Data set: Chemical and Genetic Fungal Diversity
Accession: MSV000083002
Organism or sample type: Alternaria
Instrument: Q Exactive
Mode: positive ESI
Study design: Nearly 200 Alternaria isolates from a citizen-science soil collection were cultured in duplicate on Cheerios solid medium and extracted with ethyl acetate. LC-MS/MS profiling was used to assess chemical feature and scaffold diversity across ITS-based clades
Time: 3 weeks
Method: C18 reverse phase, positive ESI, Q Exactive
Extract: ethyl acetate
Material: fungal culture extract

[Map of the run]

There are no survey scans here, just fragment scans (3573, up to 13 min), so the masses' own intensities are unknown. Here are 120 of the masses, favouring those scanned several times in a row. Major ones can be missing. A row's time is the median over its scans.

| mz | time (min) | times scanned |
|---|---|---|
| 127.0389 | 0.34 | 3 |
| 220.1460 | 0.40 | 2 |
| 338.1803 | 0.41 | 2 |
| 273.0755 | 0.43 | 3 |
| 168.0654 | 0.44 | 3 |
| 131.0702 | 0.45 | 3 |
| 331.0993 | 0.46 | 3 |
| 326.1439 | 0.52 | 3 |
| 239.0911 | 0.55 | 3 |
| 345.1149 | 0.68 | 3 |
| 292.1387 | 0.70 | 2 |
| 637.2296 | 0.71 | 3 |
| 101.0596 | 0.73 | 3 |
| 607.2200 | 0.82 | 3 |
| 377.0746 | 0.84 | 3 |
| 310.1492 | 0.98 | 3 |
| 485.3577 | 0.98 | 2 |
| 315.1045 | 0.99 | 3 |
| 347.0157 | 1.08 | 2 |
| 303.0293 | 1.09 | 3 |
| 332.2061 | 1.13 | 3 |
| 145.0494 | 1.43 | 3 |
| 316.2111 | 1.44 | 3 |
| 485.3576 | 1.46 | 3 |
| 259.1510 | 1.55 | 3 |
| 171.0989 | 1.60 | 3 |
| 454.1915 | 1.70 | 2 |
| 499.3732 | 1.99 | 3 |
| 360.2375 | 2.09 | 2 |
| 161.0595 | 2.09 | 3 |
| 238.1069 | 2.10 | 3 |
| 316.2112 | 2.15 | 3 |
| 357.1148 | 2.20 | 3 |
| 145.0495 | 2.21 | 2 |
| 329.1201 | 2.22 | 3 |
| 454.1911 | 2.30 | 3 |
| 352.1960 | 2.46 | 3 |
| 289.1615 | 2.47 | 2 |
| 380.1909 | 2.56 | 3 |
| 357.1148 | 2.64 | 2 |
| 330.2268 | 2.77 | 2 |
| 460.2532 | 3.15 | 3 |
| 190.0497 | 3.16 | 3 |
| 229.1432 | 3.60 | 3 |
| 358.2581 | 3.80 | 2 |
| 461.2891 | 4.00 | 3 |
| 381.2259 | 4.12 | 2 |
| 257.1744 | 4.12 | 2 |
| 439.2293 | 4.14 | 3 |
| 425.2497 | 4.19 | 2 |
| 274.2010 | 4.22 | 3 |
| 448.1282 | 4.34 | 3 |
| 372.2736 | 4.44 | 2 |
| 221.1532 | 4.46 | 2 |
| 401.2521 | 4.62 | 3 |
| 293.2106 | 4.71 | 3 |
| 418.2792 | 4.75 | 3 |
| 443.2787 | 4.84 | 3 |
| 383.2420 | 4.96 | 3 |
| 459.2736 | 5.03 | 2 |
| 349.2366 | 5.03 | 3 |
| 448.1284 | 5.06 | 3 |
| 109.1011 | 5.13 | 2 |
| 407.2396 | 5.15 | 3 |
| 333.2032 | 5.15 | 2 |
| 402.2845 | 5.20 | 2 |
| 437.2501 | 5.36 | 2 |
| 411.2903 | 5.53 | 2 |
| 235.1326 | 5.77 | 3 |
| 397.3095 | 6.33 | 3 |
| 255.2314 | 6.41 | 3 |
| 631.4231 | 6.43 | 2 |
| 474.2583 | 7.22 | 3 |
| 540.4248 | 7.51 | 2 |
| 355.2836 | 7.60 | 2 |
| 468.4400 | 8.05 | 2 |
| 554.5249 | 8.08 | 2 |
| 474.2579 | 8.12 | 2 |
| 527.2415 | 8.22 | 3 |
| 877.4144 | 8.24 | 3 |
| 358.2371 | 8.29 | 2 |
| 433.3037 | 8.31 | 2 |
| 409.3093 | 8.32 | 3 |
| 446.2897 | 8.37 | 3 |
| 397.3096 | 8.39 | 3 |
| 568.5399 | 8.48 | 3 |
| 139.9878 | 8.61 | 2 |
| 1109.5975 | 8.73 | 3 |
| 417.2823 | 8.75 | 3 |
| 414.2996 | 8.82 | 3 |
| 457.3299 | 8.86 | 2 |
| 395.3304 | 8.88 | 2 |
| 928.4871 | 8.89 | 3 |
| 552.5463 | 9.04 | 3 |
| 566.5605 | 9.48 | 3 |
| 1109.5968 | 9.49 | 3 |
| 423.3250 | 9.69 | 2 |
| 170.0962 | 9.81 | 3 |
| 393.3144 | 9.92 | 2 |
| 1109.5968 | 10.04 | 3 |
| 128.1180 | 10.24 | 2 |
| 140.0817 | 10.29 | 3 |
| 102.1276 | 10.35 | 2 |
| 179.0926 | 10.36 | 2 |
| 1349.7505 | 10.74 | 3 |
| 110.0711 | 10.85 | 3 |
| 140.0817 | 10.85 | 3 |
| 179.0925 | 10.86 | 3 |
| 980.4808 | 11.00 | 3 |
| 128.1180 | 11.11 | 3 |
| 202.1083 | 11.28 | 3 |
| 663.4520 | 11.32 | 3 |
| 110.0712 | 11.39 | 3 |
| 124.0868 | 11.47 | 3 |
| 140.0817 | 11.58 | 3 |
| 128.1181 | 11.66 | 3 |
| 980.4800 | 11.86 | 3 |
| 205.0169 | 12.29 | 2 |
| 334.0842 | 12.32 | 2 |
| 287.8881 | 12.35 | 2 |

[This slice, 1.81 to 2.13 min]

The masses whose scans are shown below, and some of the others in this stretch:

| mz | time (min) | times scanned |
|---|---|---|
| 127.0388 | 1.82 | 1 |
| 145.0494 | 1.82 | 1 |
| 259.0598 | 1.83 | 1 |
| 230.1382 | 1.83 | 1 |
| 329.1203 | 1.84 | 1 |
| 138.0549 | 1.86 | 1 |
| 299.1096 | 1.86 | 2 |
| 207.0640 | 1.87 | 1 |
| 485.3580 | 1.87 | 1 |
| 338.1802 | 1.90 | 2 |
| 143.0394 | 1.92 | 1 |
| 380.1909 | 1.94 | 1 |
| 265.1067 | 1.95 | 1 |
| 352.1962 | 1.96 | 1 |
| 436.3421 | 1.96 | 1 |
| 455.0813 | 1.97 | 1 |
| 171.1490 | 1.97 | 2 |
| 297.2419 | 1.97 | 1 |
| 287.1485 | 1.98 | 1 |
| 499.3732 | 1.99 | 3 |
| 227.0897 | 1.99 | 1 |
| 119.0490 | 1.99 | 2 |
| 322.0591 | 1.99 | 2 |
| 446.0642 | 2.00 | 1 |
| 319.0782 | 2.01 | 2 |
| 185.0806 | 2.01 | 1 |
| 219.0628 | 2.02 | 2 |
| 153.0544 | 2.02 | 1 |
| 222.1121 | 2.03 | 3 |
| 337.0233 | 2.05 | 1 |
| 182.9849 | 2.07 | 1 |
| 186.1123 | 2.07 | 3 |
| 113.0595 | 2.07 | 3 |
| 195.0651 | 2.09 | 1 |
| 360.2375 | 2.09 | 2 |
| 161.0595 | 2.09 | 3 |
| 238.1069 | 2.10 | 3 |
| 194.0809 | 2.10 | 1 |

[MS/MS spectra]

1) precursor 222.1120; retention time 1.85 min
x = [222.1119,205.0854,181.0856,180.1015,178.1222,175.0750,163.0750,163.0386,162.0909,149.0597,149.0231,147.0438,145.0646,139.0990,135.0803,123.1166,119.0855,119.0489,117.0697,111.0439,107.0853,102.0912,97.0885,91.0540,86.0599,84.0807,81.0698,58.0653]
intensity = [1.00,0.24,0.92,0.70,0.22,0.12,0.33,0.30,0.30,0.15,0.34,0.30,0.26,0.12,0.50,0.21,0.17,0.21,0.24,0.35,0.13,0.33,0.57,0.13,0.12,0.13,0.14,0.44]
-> The ion is C12H16NO3+. Confidence 1.00.
Peak assignments: 222.1119 C12H16NO3+ (precursor) | 205.0854 C12H13O3+ loss of NH3 | 181.0856 C10H13O3+ loss of C2H3N | 180.1015 C10H14NO2+ loss of C2H2O | 178.1222 C11H16NO+ loss of CO2 | 175.0750 C11H11O2+ loss of CH5NO | 163.0750 C10H11O2+ loss of C2H5NO | 163.0386 C9H7O3+ loss of C3H9N | 162.0909 C10H12NO+ loss of C2H4O2 | 149.0597 C9H9O2+ loss of C3H7NO | 149.0231 C8H5O3+ loss of C4H11N | 147.0438 C9H7O2+ loss of C3H9NO | 145.0646 C10H9O+ loss of C2H7NO2 | 135.0803 C9H11O+ loss of C3H5NO2 | 123.1166 C9H15+ loss of C3HNO3 | 119.0855 C9H11+ | 119.0489 C8H7O+ | 117.0697 C9H9+ | 111.0439 C6H7O2+ | 107.0853 C8H11+ | 102.0912 C5H12NO+ | 91.0540 C7H7+ | 86.0599 C4H8NO+ | 84.0807 C5H10N+ | 81.0698 C6H9+ | 58.0653 C3H8N+

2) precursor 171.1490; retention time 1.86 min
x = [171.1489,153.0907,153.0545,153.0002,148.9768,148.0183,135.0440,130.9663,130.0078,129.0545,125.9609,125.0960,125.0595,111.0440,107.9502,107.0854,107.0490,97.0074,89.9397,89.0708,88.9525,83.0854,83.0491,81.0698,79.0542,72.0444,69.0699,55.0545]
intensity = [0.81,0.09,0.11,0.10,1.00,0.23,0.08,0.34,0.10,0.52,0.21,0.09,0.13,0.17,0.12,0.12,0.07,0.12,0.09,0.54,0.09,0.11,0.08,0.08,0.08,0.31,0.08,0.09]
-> The ion is C9H19N2O+. This scan alone may not settle the call. Much of the strong signal is not assigned to this ion.

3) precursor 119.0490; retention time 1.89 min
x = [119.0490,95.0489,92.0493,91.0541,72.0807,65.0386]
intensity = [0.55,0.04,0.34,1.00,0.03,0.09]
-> The ion is C8H7O+. Confidence 0.99.
Peak assignments: 119.0490 C8H7O+ (precursor) | 91.0541 C7H7+ loss of CO | 65.0386 C5H5+ loss of C3H2O

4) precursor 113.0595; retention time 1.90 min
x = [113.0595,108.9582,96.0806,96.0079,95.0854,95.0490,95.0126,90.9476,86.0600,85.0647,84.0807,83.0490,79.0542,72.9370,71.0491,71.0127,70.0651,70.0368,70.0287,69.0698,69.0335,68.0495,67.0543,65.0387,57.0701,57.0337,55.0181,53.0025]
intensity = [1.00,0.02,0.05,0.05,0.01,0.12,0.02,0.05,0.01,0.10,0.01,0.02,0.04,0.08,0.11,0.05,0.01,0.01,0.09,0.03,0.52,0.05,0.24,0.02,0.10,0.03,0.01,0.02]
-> The ion is C6H9O2+. Confidence 1.00.
Peak assignments: 113.0595 C6H9O2+ (precursor) | 95.0490 C6H7O+ loss of H2O | 85.0647 C5H9O+ loss of CO | 71.0491 C4H7O+ loss of C2H2O | 71.0127 C3H3O2+ loss of C3H6 | 69.0698 C5H9+ loss of CO2 | 69.0335 C4H5O+ loss of C2H4O | 67.0543 C5H7+ loss of CH2O2 | 57.0701 C4H9+ loss of C2O2 | 57.0337 C3H5O+ loss of C3H4O
Candidates for C6H10O3 [M+H-H2O]+, with the chance of each: (Hydroxyethyl)methacrylate, C=C(C)C(=O)OCCO (14%) | none of these (86%)

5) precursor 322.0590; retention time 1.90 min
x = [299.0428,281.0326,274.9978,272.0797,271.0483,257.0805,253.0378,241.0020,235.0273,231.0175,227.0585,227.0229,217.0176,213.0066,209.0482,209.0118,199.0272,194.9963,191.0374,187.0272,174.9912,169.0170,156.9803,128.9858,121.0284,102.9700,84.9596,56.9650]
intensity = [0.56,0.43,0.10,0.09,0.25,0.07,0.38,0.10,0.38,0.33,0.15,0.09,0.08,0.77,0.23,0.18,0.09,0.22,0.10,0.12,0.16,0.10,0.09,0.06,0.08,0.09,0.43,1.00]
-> Reads as calcium adduct ion (CaC13H16NO6+). Confidence 0.72.

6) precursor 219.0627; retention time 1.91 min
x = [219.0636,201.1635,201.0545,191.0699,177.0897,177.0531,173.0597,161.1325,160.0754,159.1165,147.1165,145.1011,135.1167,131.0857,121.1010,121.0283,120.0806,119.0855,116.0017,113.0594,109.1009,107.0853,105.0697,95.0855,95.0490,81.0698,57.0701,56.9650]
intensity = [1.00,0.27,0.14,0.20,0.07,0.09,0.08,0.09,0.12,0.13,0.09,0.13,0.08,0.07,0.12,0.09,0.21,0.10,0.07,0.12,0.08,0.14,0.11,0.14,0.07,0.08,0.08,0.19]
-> Neutral losses: C2H2O to 177.0531. Small ions: 119.0855 C9H11+, 113.0594 C6H9O2+, 107.0853 C8H11+, 105.0697 C8H9+, 95.0855 C7H11+, 95.0490 C6H7O+, 81.0698 C6H9+, 57.0701 C4H9+. Formula: undetermined. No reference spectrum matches.

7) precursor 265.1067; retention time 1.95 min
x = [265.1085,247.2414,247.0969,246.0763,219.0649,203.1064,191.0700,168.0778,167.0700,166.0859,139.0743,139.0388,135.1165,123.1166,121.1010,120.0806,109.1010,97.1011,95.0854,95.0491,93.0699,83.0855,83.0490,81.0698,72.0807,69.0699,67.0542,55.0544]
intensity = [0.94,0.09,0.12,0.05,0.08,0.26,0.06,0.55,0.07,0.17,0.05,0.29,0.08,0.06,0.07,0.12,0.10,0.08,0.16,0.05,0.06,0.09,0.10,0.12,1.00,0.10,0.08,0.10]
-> Neutral losses: H2O to 247.0969. Small ions: 139.0388 C7H7O3+, 135.1165 C10H15+, 123.1166 C9H15+, 120.0806 C8H10N+, 109.1010 C8H13+, 97.1011 C7H13+, 95.0854 C7H11+, 95.0491 C6H7O+, 93.0699 C7H9+, 83.0855 C6H11+, 83.0490 C5H7O+, 81.0698 C6H9+, 72.0807 C4H10N+, 69.0699 C5H9+, 67.0542 C5H7+, 55.0544 C4H7+. Formula: undetermined. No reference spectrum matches.

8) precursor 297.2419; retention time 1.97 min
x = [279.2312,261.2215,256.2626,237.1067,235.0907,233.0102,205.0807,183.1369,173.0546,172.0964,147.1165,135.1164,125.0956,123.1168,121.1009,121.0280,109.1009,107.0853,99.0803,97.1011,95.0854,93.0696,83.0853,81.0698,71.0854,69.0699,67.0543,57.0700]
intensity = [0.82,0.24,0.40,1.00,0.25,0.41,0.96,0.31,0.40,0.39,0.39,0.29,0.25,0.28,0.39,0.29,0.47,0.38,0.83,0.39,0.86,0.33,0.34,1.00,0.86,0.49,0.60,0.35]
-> The ion is C18H33O3+. Confidence 1.00.
Peak assignments: 279.2312 C18H31O2+ loss of H2O | 261.2215 C18H29O+ loss of 2 H2O | 183.1369 C11H19O2+ | 147.1165 C11H15+ | 135.1164 C10H15+ | 125.0956 C8H13O+ | 123.1168 C9H15+ | 109.1009 C8H13+ | 107.0853 C8H11+ | 99.0803 C6H11O+ | 97.1011 C7H13+ | 95.0854 C7H11+ | 93.0696 C7H9+ | 83.0853 C6H11+ | 81.0698 C6H9+ | 71.0854 C5H11+ | 69.0699 C5H9+ | 67.0543 C5H7+ | 57.0700 C4H9+

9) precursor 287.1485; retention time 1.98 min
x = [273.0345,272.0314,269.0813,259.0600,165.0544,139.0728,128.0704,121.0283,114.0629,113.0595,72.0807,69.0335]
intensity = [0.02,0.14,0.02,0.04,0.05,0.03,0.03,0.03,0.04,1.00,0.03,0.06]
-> Tentatively C=C(C)C(=O)OCCOCCOCCOC(=O)C(=C)C (C14H22O6, [M+H]+). This scan alone may not settle the call. Confidence 0.59.
Peak assignments: 113.0595 C6H9O2+ | 69.0335 C4H5O+
Candidates for C14H22O6 [M+H]+, with the chance of each: C=C(C)C(=O)OCCOCCOCCOC(=O)C(=C)C (59%) | none of these (41%)

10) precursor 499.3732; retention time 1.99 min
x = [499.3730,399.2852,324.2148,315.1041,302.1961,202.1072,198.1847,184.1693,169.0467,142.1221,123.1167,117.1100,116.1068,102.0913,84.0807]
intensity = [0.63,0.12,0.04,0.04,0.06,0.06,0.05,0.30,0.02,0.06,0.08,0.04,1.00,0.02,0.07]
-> Ion C27H51N2O6+, likely [M+H]+ of C27H50N2O6; structure open. Confidence 0.93.
Peak assignments: 499.3730 C27H51N2O6+ (precursor) | 399.2852 C21H39N2O5+ | 302.1961 C15H28NO5+ | 202.1072 C9H16NO4+ | 198.1847 C12H24NO+ | 184.1693 C11H22NO+ | 142.1221 C8H16NO+ | 123.1167 C9H15+ | 116.1068 C6H14NO+ | 84.0807 C5H10N+

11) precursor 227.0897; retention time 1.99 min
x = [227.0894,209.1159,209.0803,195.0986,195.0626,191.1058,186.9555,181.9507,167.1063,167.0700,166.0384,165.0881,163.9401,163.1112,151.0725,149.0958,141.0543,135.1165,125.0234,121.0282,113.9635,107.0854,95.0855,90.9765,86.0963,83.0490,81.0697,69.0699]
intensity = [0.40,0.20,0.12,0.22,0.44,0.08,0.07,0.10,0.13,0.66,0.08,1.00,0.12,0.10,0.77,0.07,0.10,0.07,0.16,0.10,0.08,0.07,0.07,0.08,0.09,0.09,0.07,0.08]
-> Neutral losses: H2O to 209.0803, CH4O to 195.0626. Small ions: 167.0700 C9H11O3+, 149.0958 C10H13O+, 141.0543 C7H9O3+, 125.0234 C6H5O3+, 107.0854 C8H11+, 95.0855 C7H11+, 83.0490 C5H7O+, 81.0697 C6H9+, 69.0699 C5H9+. Formula: undetermined. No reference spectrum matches.

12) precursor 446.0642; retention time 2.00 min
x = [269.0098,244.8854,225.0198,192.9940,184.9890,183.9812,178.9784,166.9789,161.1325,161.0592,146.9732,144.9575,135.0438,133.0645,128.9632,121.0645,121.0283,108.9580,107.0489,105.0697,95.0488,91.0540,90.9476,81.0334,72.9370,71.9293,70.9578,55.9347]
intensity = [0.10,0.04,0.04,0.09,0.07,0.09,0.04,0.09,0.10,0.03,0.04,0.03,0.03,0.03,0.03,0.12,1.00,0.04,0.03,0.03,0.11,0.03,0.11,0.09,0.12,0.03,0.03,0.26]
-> Small ions: 161.1325 C12H17+, 121.0645 C8H9O+, 95.0488 C6H7O+, 81.0334 C5H5O+. Formula: undetermined. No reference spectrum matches.

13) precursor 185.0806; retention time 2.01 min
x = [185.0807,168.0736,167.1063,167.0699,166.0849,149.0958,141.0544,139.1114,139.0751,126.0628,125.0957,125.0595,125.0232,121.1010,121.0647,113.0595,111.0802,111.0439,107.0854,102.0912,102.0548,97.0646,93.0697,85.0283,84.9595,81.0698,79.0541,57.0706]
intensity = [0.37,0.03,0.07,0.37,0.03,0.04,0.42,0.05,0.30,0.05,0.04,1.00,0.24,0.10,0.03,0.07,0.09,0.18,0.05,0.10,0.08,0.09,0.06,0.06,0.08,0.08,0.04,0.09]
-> Ion C9H13O4+, likely [M+H]+ of C9H12O4; structure open. Confidence 0.91.
Peak assignments: 185.0807 C9H13O4+ (precursor) | 167.0699 C9H11O3+ loss of H2O | 141.0544 C7H9O3+ loss of C2H4O | 139.0751 C8H11O2+ loss of CH2O2 | 125.0595 C7H9O2+ loss of C2H4O2 | 125.0232 C6H5O3+ loss of C3H8O | 113.0595 C6H9O2+ loss of C3H4O2 | 111.0802 C7H11O+ loss of C2H2O3 | 111.0439 C6H7O2+ loss of C3H6O2 | 107.0854 C8H11+ loss of CH2O4 | 97.0646 C6H9O+ loss of C3H4O3 | 93.0697 C7H9+ loss of C2H4O4 | 85.0283 C4H5O2+ | 81.0698 C6H9+ | 57.0706 C4H9+

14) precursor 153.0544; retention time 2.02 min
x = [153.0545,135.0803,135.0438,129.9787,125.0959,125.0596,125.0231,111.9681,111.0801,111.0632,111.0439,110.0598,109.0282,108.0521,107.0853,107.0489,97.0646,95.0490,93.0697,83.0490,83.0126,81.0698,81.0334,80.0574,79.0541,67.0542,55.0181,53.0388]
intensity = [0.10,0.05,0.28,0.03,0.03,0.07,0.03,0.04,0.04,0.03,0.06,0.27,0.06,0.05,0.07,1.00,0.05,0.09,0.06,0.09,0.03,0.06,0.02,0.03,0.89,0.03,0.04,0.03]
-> Ion C8H9O3+, likely [M+H]+ of C8H8O3; structure open. Confidence 0.96.
Peak assignments: 153.0545 C8H9O3+ (precursor) | 135.0438 C8H7O2+ loss of H2O | 125.0596 C7H9O2+ loss of CO | 111.0439 C6H7O2+ loss of C2H2O | 109.0282 C6H5O2+ loss of C2H4O | 107.0489 C7H7O+ loss of CH2O2 | 97.0646 C6H9O+ loss of C2O2 | 95.0490 C6H7O+ loss of C2H2O2 | 83.0490 C5H7O+ loss of C3H2O2 | 81.0698 C6H9+ loss of C2O3 | 79.0541 C6H7+ loss of C2H2O3 | 55.0181 C3H3O+ loss of C5H6O2
Candidates for C8H8O3 [M+H]+, with the chance of each: 6,8a-dihydro-4aH-pyrano[3,2-b]pyran-2-one, O=C1C=CC2OCC=CC2O1 (6%) | CC1OC1C=C1C=CC(=O)O1 (in silico) (6%) | 5-[(E)-4-hydroxybut-2-enylidene]furan-2-one, O=C1C=CC(=CC=CCO)O1 (3%) | none of these (85%)

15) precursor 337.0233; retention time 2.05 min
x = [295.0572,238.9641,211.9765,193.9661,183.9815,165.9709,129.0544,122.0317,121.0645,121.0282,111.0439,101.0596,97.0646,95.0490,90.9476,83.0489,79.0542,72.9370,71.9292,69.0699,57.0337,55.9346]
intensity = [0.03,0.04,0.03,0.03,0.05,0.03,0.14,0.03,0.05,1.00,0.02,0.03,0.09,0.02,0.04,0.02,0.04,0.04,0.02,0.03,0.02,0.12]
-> Reads as iron adduct ion (FeC13H15NO6+). This scan alone may not settle the call. Confidence 0.80.

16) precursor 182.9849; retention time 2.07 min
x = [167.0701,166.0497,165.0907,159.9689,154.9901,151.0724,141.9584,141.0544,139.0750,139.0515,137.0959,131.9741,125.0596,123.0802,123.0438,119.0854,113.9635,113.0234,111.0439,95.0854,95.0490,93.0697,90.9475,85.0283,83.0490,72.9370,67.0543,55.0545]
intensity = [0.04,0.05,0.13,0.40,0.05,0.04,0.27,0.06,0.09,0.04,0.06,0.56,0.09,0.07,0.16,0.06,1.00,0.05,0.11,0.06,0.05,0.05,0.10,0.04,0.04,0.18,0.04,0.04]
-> Reads as iron adduct ion (FeC5H7N2O2+). This scan alone may not settle the call. Confidence 0.92.

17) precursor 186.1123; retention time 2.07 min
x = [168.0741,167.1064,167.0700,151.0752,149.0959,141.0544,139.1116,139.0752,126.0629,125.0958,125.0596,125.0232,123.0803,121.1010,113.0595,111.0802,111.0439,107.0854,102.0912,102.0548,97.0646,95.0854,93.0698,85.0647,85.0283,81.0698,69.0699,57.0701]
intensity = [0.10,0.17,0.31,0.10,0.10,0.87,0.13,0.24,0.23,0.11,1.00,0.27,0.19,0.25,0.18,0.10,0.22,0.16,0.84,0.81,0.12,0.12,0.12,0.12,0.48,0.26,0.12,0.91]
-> Ion C9H16NO3+, likely [M+H]+ of C9H15NO3; structure open. Confidence 0.79.
Peak assignments: 151.0752 C9H11O2+ loss of H2O + NH3 | 141.0544 C7H9O3+ loss of C2H7N | 139.0752 C8H11O2+ loss of CH5NO | 125.0958 C8H13O+ loss of CH3NO2 | 125.0596 C7H9O2+ loss of C2H7NO | 123.0803 C8H11O+ loss of CH5NO2 | 113.0595 C6H9O2+ loss of C3H7NO | 111.0802 C7H11O+ loss of C2H5NO2 | 111.0439 C6H7O2+ loss of C3H9NO | 107.0854 C8H11+ loss of CH5NO3 | 102.0912 C5H12NO+ loss of C4H4O2 | 102.0548 C4H8NO2+ loss of C5H8O | 97.0646 C6H9O+ loss of C3H7NO2 | 95.0854 C7H11+ loss of C2H5NO3 | 93.0698 C7H9+ loss of C2H7NO3 | 85.0647 C5H9O+ | 85.0283 C4H5O2+ | 81.0698 C6H9+ | 69.0699 C5H9+ | 57.0701 C4H9+
Candidates for C9H15NO3 [M+H]+, with the chance of each: CC(=O)CC(=O)NC(=O)CC(C)C (in silico) (7%) | 2-methyl-N-(3-oxobutanoyl)butanamide, CCC(C)C(=O)NC(=O)CC(C)=O (6%) | N-(3-oxobutanoyl)pentanamide, CCCCC(=O)NC(=O)CC(C)=O (4%) | none of these (83%)

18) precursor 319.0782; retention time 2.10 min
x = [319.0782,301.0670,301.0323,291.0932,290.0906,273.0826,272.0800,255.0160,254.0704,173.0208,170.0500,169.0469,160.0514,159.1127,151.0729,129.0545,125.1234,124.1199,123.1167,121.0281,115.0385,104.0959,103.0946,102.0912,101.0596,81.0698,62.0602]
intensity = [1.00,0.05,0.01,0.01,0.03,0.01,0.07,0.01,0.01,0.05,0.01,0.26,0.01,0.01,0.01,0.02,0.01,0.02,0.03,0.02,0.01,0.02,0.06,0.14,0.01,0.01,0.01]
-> Ion formula probably C14H16NaO7+. This ion alone may not settle the call. Confidence 0.64.
Peak assignments: 319.0782 C14H16NaO7+ (precursor) | 301.0670 C14H14NaO6+ loss of H2O | 173.0208 C8H6NaO3+ | 169.0469 C6H10NaO4+ | 129.0545 C6H9O3+ | 121.0281 C7H5O2+ | 81.0698 C6H9+

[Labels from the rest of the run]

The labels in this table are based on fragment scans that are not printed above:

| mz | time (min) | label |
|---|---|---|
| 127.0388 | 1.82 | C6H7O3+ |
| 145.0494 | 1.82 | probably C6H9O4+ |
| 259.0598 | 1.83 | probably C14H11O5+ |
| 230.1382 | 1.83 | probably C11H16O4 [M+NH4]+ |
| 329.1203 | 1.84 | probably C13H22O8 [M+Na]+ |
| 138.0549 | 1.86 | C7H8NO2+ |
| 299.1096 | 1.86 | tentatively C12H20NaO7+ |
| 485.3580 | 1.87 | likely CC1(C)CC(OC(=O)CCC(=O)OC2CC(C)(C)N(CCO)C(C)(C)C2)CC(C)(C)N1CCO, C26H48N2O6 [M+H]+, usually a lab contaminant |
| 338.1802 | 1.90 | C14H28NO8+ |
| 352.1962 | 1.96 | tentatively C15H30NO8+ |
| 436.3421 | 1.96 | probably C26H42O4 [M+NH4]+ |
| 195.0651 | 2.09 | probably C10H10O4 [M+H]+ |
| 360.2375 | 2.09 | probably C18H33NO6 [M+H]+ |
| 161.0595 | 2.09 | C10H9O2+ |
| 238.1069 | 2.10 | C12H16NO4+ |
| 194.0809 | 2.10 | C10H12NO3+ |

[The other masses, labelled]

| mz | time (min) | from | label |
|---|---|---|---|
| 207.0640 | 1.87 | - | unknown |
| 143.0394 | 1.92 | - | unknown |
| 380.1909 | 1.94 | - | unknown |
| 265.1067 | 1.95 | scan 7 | unknown |
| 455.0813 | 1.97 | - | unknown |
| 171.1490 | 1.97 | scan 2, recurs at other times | probably C9H19N2O+ (the spectrum may be mixed) (perhaps background, or a peak's tail) |
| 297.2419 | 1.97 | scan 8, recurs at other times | C18H33O3+ (perhaps background, or a peak's tail) |
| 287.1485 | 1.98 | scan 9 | tentatively C=C(C)C(=O)OCCOCCOCCOC(=O)C(=C)C, C14H22O6 [M+H]+, usually a lab contaminant |
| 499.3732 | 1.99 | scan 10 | probably C27H50N2O6 [M+H]+ |
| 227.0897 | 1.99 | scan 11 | unknown |
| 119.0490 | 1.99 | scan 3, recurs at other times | C8H7O+ (perhaps background, or a peak's tail) |
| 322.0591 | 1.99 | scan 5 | probably a calcium adduct ion |
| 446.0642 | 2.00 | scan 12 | unknown |
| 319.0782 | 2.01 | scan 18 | tentatively C14H16NaO7+ |
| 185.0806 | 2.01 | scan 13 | probably C9H12O4 [M+H]+ |
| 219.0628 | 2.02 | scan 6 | unknown |
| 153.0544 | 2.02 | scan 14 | probably C8H8O3 [M+H]+ |
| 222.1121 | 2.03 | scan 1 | C12H16NO3+ |
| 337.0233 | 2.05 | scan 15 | probably an iron adduct ion |
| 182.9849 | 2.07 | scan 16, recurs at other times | probably an iron adduct ion (perhaps background, or a peak's tail) |
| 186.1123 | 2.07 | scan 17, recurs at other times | probably C9H15NO3 [M+H]+ (perhaps background, or a peak's tail) |
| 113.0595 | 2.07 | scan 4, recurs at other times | C6H9O2+ (perhaps background, or a peak's tail) |